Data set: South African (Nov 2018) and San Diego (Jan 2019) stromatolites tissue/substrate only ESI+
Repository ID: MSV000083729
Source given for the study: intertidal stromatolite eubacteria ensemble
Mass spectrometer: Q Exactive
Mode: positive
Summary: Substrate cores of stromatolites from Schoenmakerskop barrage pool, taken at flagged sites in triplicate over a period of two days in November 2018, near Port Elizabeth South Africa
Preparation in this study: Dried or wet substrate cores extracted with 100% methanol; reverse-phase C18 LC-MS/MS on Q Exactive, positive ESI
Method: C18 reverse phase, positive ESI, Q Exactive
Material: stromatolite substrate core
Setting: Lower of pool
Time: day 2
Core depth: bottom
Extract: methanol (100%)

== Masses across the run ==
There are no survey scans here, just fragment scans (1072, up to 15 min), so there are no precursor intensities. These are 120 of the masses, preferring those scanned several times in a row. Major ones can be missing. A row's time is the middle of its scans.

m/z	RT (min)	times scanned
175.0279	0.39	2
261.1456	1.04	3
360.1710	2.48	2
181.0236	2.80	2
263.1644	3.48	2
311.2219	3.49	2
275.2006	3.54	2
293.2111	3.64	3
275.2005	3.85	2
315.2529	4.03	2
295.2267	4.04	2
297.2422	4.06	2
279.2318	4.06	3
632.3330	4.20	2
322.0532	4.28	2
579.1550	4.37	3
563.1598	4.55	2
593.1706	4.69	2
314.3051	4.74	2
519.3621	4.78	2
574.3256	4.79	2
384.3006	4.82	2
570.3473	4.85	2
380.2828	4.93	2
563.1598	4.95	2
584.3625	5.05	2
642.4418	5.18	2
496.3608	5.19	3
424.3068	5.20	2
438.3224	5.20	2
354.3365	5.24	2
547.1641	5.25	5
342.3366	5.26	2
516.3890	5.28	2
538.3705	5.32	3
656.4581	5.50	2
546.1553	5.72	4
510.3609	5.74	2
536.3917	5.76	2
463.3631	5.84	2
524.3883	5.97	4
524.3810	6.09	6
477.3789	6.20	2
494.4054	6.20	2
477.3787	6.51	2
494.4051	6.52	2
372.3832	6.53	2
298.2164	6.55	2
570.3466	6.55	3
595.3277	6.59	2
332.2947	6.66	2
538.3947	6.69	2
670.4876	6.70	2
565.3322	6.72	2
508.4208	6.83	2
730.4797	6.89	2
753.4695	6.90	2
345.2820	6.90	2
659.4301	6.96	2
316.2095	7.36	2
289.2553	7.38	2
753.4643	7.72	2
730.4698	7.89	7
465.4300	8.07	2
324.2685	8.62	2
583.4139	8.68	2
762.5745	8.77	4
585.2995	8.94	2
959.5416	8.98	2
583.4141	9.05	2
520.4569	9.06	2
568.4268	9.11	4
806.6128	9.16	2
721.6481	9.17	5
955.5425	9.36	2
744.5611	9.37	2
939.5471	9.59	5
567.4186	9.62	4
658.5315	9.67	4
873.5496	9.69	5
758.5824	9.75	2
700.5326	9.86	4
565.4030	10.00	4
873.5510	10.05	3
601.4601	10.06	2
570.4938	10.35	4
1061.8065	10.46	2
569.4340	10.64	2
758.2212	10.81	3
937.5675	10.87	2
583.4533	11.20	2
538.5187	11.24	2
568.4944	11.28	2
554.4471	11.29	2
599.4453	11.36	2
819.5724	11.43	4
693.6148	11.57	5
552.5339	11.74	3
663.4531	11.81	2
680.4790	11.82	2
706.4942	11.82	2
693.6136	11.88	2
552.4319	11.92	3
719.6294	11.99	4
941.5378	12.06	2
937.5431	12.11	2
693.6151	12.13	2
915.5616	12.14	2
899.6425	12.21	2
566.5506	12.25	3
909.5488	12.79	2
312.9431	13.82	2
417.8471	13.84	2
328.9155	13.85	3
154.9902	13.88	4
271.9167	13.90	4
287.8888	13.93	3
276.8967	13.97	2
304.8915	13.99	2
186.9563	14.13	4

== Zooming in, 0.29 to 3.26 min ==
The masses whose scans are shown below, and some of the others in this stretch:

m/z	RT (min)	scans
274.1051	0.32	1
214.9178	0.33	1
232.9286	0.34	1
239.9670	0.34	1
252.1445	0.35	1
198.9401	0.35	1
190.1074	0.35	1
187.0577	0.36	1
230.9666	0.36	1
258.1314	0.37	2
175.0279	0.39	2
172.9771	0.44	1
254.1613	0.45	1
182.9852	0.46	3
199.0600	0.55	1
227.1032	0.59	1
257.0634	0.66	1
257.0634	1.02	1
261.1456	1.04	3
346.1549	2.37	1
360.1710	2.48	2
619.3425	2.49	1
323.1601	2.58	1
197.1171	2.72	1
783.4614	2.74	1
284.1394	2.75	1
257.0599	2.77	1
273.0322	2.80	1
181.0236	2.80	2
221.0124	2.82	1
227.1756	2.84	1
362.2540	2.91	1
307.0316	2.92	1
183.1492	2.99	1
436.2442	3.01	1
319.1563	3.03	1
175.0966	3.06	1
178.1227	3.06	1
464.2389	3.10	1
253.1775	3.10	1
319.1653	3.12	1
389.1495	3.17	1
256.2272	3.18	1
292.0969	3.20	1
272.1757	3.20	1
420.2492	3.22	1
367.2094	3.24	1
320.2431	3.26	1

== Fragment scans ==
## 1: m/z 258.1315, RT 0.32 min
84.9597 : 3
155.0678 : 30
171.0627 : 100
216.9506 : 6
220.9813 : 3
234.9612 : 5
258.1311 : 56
Ion formula probably C10H21NNaO5+.
Peak assignments:
- 155.0678 C6H12NaO3+
- 171.0627 C6H12NaO4+
- 258.1311 C10H21NNaO5+ (precursor)

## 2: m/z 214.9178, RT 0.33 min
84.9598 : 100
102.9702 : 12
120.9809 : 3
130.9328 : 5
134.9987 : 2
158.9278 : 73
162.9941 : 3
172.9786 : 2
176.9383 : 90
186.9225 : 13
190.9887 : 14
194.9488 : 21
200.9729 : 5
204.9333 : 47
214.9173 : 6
Likely inorganic or metal-containing ion.

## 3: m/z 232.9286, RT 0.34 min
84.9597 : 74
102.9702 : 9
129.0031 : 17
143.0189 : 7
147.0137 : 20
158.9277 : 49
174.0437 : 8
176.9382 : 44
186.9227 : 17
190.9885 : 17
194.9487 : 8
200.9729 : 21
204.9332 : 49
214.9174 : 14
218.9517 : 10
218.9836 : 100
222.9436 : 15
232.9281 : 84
Likely inorganic or metal-containing ion.

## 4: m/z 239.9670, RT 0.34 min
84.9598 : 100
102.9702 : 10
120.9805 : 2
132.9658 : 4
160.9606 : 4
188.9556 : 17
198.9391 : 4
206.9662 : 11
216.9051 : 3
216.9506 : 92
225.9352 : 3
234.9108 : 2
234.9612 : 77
Likely inorganic or metal-containing ion.

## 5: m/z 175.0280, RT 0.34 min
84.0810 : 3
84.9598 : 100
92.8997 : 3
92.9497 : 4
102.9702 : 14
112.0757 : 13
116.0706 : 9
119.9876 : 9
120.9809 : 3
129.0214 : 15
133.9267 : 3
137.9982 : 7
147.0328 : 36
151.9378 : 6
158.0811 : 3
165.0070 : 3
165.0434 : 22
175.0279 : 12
Reads as calcium adduct ion (CaC5H11O4+).

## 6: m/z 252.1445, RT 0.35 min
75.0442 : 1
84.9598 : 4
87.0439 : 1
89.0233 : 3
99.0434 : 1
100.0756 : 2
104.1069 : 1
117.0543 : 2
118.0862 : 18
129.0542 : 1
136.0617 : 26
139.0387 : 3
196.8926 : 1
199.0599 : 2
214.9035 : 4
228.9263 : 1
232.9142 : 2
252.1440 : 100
By mass alone: 136.0617 C5H6N5+, 118.0862 C5H12NO2+, 117.0543 C5H9O3+, 100.0756 C5H10NO+, 89.0233 C3H5O3+. No formula scored well. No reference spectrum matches.

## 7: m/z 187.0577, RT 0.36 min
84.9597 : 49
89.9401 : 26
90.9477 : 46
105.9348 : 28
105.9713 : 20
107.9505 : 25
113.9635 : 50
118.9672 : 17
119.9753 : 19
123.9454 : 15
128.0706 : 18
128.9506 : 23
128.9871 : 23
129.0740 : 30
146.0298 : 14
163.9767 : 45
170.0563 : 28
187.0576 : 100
Ion formula probably C6H12NaO5+. This spectrum alone may not be enough to confirm it. Much of the strong signal is not assigned to this ion.

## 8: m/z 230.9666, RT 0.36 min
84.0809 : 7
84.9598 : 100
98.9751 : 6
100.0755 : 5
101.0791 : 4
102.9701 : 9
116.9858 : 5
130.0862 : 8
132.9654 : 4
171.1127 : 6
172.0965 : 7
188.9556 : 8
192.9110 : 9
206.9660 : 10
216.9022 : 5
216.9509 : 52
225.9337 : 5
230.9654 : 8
Likely inorganic or metal-containing ion.

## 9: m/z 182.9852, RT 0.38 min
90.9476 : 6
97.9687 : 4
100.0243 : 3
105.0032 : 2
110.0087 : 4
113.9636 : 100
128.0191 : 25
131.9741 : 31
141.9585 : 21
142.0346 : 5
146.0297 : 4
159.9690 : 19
Likely inorganic or metal-containing ion. A better scan would help confirm this.

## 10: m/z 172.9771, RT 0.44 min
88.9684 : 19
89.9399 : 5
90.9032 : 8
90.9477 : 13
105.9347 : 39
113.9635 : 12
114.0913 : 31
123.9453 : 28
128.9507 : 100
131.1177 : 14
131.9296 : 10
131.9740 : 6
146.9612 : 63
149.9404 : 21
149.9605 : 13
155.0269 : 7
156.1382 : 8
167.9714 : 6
Likely inorganic or metal-containing ion.

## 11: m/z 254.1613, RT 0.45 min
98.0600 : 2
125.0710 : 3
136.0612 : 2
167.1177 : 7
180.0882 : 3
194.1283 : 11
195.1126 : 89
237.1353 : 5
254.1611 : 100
[M+H]+ of C11H19N5O2; a weak lead is Verpacamide A, NC(N)=NCCCC1NC(=O)C2CCCN2C1=O or something close to it. Class: Carboxylic acids and derivatives.
Peak assignments:
- 167.1177 C9H15N2O+
- 194.1283 C10H16N3O+
- 195.1126 C10H15N2O2+
- 237.1353 C11H17N4O2+
- 254.1611 C11H20N5O2+ (precursor)

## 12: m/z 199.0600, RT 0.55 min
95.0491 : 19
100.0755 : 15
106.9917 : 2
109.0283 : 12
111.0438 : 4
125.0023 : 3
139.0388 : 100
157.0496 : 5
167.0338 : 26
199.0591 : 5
C9H11O5+; most likely C9H10O5 as [M+H]+. No structure assigned.
Peak assignments:
- 95.0491 C6H7O+
- 109.0283 C6H5O2+
- 139.0388 C7H7O3+
- 157.0496 C7H9O4+
- 167.0338 C8H7O4+
- 199.0591 C9H11O5+ (precursor)

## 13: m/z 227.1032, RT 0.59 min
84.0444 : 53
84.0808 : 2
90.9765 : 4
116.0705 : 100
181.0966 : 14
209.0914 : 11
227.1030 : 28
[M+H]+ of C10H14N2O4. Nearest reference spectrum PyroGlu-Pro, O=C1CCC(C(=O)N2CCCC2C(=O)O)N1; the fit is partial, so an isomer is as likely. Class: Organic acids and derivatives / Carboxylic acids and derivatives.
Peak assignments:
- 84.0444 C4H6NO+
- 84.0808 C5H10N+
- 116.0705 C5H10NO2+
- 181.0966 C9H13N2O2+
- 209.0914 C10H13N2O3+
- 227.1030 C10H15N2O4+ (precursor)

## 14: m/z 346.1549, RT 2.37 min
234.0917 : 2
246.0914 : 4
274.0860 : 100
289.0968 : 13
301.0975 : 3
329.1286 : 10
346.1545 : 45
C21H20N3O2+; most likely C21H19N3O2 as [M+H]+. No structure assigned.
Peak assignments:
- 274.0860 C18H12NO2+
- 289.0968 C18H13N2O2+
- 329.1286 C21H17N2O2+
- 346.1545 C21H20N3O2+ (precursor)

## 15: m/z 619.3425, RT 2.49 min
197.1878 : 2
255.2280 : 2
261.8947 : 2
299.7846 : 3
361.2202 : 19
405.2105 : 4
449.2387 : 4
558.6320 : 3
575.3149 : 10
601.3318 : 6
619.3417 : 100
Ion formula probably C28H48N6NaO8+.
Peak assignments:
- 255.2280 C12H27N6+
- 449.2387 C22H33N4O6+
- 575.3149 C26H44N6NaO7+
- 601.3318 C28H46N6NaO7+
- 619.3417 C28H48N6NaO8+ (precursor)

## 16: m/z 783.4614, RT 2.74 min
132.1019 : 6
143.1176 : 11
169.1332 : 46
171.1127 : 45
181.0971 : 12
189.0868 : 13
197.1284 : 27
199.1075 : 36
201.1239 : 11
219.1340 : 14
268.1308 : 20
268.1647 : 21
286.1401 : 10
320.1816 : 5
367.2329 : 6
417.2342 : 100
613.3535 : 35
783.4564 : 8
C36H63N8O11+; most likely C36H62N8O11 as [M+H]+. No structure assigned.
Peak assignments:
- 132.1019 C6H14NO2+
- 143.1176 C7H15N2O+
- 169.1332 C9H17N2O+
- 171.1127 C8H15N2O2+
- 181.0971 C9H13N2O2+
- 189.0868 C7H13N2O4+
- 197.1284 C10H17N2O2+
- 199.1075 C9H15N2O3+
- 201.1239 C9H17N2O3+
- 219.1340 C9H19N2O4+
- 268.1308 C13H14N7+
- 268.1647 C13H22N3O3+
- 783.4564 C36H63N8O11+ (precursor)

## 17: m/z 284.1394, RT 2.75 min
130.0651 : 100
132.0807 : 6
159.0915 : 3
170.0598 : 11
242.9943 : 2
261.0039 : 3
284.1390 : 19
cyclo(L-Trp-L-Pro), C16H17N3O2, [M+H]+, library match (level 2). SMILES O=C1NC(Cc2c[nH]c3ccccc23)C(=O)N2CCCC12. Belongs to Carboxylic acids and derivatives.
Peak assignments:
- 130.0651 C9H8N+ indolylmethyl (quinolinium)
- 132.0807 C9H10N+ (*Cc1c[nH]c2ccccc12)
- 159.0915 C10H11N2+ tryptophan immonium
- 170.0598 C11H8NO+
- 284.1390 C16H18N3O2+ (precursor)

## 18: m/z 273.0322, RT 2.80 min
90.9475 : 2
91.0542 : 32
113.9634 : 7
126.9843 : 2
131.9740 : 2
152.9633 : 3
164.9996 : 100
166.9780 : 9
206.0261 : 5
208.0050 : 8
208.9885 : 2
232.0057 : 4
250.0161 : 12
Reads as iron adduct ion (FeC12H13N2O2+).

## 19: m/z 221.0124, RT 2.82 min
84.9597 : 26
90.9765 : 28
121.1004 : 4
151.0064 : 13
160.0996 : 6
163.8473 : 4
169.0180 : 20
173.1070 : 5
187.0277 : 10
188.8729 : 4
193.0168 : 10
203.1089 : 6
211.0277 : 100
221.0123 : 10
Reads as calcium adduct ion (CaC9H9O4+).

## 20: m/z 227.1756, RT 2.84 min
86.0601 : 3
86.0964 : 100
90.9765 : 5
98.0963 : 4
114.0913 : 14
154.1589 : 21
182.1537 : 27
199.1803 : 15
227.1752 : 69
[M+H]+ of C12H22N2O2; a weak lead is Cyclo(L-leucyl-leucyl), CC(C)CC1NC(=O)C(CC(C)C)NC1=O or something close to it. Class: Carboxylic acids and derivatives.
Peak assignments:
- 86.0964 C5H12N+
- 114.0913 C6H12NO+
- 154.1589 C10H20N+
- 182.1537 C11H20NO+
- 199.1803 C11H23N2O+
- 227.1752 C12H23N2O2+ (precursor)

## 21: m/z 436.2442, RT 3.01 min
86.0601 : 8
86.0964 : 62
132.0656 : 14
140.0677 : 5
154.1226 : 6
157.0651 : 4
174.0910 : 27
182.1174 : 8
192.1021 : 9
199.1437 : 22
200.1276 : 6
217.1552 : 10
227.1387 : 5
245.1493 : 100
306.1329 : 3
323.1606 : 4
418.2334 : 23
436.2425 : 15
C22H34N3O6+; most likely C22H33N3O6 as [M+H]+. No structure assigned.
Peak assignments:
- 86.0601 C4H8NO+
- 86.0964 C5H12N+
- 132.0656 C5H10NO3+
- 154.1226 C9H16NO+
- 174.0910 C11H12NO+
- 182.1174 C10H16NO2+
- 192.1021 C11H14NO2+
- 199.1437 C10H19N2O2+
- 200.1276 C10H18NO3+
- 217.1552 C10H21N2O3+
- 227.1387 C11H19N2O3+
- 245.1493 C11H21N2O4+
- 418.2334 C22H32N3O5+
- 436.2425 C22H34N3O6+ (precursor)

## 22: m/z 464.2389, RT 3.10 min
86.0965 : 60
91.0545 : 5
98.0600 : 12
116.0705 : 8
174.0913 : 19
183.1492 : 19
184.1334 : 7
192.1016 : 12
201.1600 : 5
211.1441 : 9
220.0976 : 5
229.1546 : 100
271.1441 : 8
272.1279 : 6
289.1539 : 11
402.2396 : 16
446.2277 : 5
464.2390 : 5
C23H34N3O7+; most likely C23H33N3O7 as [M+H]+. No structure assigned.
Peak assignments:
- 86.0965 C5H12N+
- 91.0545 C7H7+
- 98.0600 C5H8NO+
- 116.0705 C5H10NO2+
- 174.0913 C11H12NO+
- 183.1492 C10H19N2O+
- 184.1334 C10H18NO2+
- 192.1016 C11H14NO2+
- 201.1600 C10H21N2O2+
- 211.1441 C11H19N2O2+
- 220.0976 C12H14NO3+
- 229.1546 C11H21N2O3+
- 271.1441 C16H19N2O2+
- 272.1279 C16H18NO3+
- 289.1539 C16H21N2O3+
- 402.2396 C22H32N3O4+
- 446.2277 C23H32N3O6+
- 464.2390 C23H34N3O7+ (precursor)

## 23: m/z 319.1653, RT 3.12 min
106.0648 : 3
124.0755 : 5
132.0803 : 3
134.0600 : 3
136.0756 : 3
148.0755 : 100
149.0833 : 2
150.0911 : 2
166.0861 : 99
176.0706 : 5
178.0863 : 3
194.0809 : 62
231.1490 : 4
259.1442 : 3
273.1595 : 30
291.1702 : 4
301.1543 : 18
C17H23N2O4+; most likely C17H22N2O4 as [M+H]+. No structure assigned.
Peak assignments:
- 124.0755 C7H10NO+
- 148.0755 C9H10NO+
- 166.0861 C9H12NO2+
- 176.0706 C10H10NO2+
- 194.0809 C10H12NO3+
- 273.1595 C16H21N2O2+
- 301.1543 C17H21N2O3+

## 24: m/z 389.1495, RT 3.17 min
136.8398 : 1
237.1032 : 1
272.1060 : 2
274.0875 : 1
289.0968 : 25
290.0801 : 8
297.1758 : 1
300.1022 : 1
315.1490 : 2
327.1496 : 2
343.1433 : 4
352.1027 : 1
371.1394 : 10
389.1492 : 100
Ion formula C23H21N2O4+; adduct and structure open.
Peak assignments:
- 272.1060 C19H14NO+
- 289.0968 C18H13N2O2+
- 290.0801 C18H12NO3+
- 300.1022 C20H14NO2+
- 315.1490 C21H19N2O+
- 327.1496 C22H19N2O+
- 343.1433 C22H19N2O2+
- 371.1394 C23H19N2O3+
- 389.1492 C23H21N2O4+ (precursor)

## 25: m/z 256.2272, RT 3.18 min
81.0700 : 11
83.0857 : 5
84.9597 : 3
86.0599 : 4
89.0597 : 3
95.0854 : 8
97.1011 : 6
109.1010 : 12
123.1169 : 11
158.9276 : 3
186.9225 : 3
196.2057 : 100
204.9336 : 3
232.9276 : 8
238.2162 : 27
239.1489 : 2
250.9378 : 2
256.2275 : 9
C15H30NO2+; most likely C15H29NO2 as [M+H]+. No structure assigned.
Peak assignments:
- 81.0700 C6H9+
- 83.0857 C6H11+
- 86.0599 C4H8NO+
- 95.0854 C7H11+
- 97.1011 C7H13+
- 109.1010 C8H13+
- 123.1169 C9H15+
- 196.2057 C13H26N+
- 238.2162 C15H28NO+
- 256.2275 C15H30NO2+ (precursor)

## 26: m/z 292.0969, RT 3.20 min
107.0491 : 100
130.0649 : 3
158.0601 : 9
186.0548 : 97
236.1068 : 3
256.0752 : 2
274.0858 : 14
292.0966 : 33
C18H14NO3+; most likely C18H13NO3 as [M+H]+. No structure assigned.
Peak assignments:
- 107.0491 C7H7O+
- 158.0601 C10H8NO+
- 186.0548 C11H8NO2+
- 274.0858 C18H12NO2+
- 292.0966 C18H14NO3+ (precursor)

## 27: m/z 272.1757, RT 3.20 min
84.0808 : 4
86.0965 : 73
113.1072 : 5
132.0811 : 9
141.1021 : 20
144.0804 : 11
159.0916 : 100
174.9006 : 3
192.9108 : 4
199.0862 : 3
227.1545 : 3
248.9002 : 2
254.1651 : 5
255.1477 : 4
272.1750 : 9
Ion formula C16H22N3O+; adduct and structure open.
Peak assignments:
- 86.0965 C5H12N+
- 113.1072 C6H13N2+
- 132.0811 C9H10N+
- 141.1021 C7H13N2O+
- 144.0804 C10H10N+
- 159.0916 C10H11N2+
- 254.1651 C16H20N3+
- 272.1750 C16H22N3O+ (precursor)

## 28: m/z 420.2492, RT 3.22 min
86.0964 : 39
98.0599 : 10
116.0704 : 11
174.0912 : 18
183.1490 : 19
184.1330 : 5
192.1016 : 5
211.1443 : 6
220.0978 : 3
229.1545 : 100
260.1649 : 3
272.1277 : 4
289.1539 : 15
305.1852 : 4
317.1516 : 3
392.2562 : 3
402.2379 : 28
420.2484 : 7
C22H34N3O5+; most likely C22H33N3O5 as [M+H]+. No structure assigned.
Peak assignments:
- 86.0964 C5H12N+
- 98.0599 C5H8NO+
- 116.0704 C5H10NO2+
- 174.0912 C11H12NO+
- 183.1490 C10H19N2O+
- 184.1330 C10H18NO2+
- 192.1016 C11H14NO2+
- 211.1443 C11H19N2O2+
- 229.1545 C11H21N2O3+
- 289.1539 C16H21N2O3+
- 402.2379 C22H32N3O4+
- 420.2484 C22H34N3O5+ (precursor)

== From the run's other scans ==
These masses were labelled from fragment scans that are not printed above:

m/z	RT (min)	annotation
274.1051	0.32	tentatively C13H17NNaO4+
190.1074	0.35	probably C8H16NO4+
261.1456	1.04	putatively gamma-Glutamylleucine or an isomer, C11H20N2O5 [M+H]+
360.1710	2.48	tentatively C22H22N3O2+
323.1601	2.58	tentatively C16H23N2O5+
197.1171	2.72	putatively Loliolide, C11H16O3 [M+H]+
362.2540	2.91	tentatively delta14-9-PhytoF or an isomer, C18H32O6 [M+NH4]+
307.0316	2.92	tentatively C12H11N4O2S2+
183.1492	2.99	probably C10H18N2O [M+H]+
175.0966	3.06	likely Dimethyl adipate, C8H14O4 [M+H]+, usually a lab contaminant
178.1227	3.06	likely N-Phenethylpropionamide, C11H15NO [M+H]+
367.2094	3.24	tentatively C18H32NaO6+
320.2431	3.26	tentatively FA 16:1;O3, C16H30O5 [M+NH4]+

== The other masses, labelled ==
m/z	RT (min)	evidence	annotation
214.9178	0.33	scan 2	probably an inorganic or metal-containing ion
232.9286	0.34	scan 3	probably an inorganic or metal-containing ion
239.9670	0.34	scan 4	probably an inorganic or metal-containing ion
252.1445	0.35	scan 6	unknown
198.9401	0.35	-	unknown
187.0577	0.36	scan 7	tentatively C6H12NaO5+ (the spectrum may be mixed)
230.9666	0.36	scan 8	probably an inorganic or metal-containing ion
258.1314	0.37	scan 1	tentatively C10H21NNaO5+
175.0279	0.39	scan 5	probably a calcium adduct ion
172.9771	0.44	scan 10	probably an inorganic or metal-containing ion
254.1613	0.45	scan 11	tentatively Verpacamide A or an isomer, C11H19N5O2 [M+H]+
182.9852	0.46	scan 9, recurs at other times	probably an inorganic or metal-containing ion (perhaps background, or a peak's tail)
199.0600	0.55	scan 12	probably C9H10O5 [M+H]+
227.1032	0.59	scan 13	tentatively PyroGlu-Pro or an isomer, C10H14N2O4 [M+H]+
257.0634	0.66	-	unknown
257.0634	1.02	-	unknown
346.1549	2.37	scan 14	probably C21H19N3O2 [M+H]+
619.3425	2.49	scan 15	tentatively C28H48N6NaO8+
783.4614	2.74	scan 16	probably C36H62N8O11 [M+H]+
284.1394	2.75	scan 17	putatively cyclo(L-Trp-L-Pro), C16H17N3O2 [M+H]+
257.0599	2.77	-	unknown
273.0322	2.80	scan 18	probably an iron adduct ion
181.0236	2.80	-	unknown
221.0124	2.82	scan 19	probably a calcium adduct ion
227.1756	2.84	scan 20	tentatively Cyclo(L-leucyl-leucyl) or an isomer, C12H22N2O2 [M+H]+
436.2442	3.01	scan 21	probably C22H33N3O6 [M+H]+
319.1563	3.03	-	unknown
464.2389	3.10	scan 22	probably C23H33N3O7 [M+H]+
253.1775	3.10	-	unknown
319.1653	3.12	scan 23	probably C17H22N2O4 [M+H]+
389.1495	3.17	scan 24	C23H21N2O4+
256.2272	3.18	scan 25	probably C15H29NO2 [M+H]+
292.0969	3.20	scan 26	probably C18H13NO3 [M+H]+
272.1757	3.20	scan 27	C16H22N3O+
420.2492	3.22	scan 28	probably C22H33N3O5 [M+H]+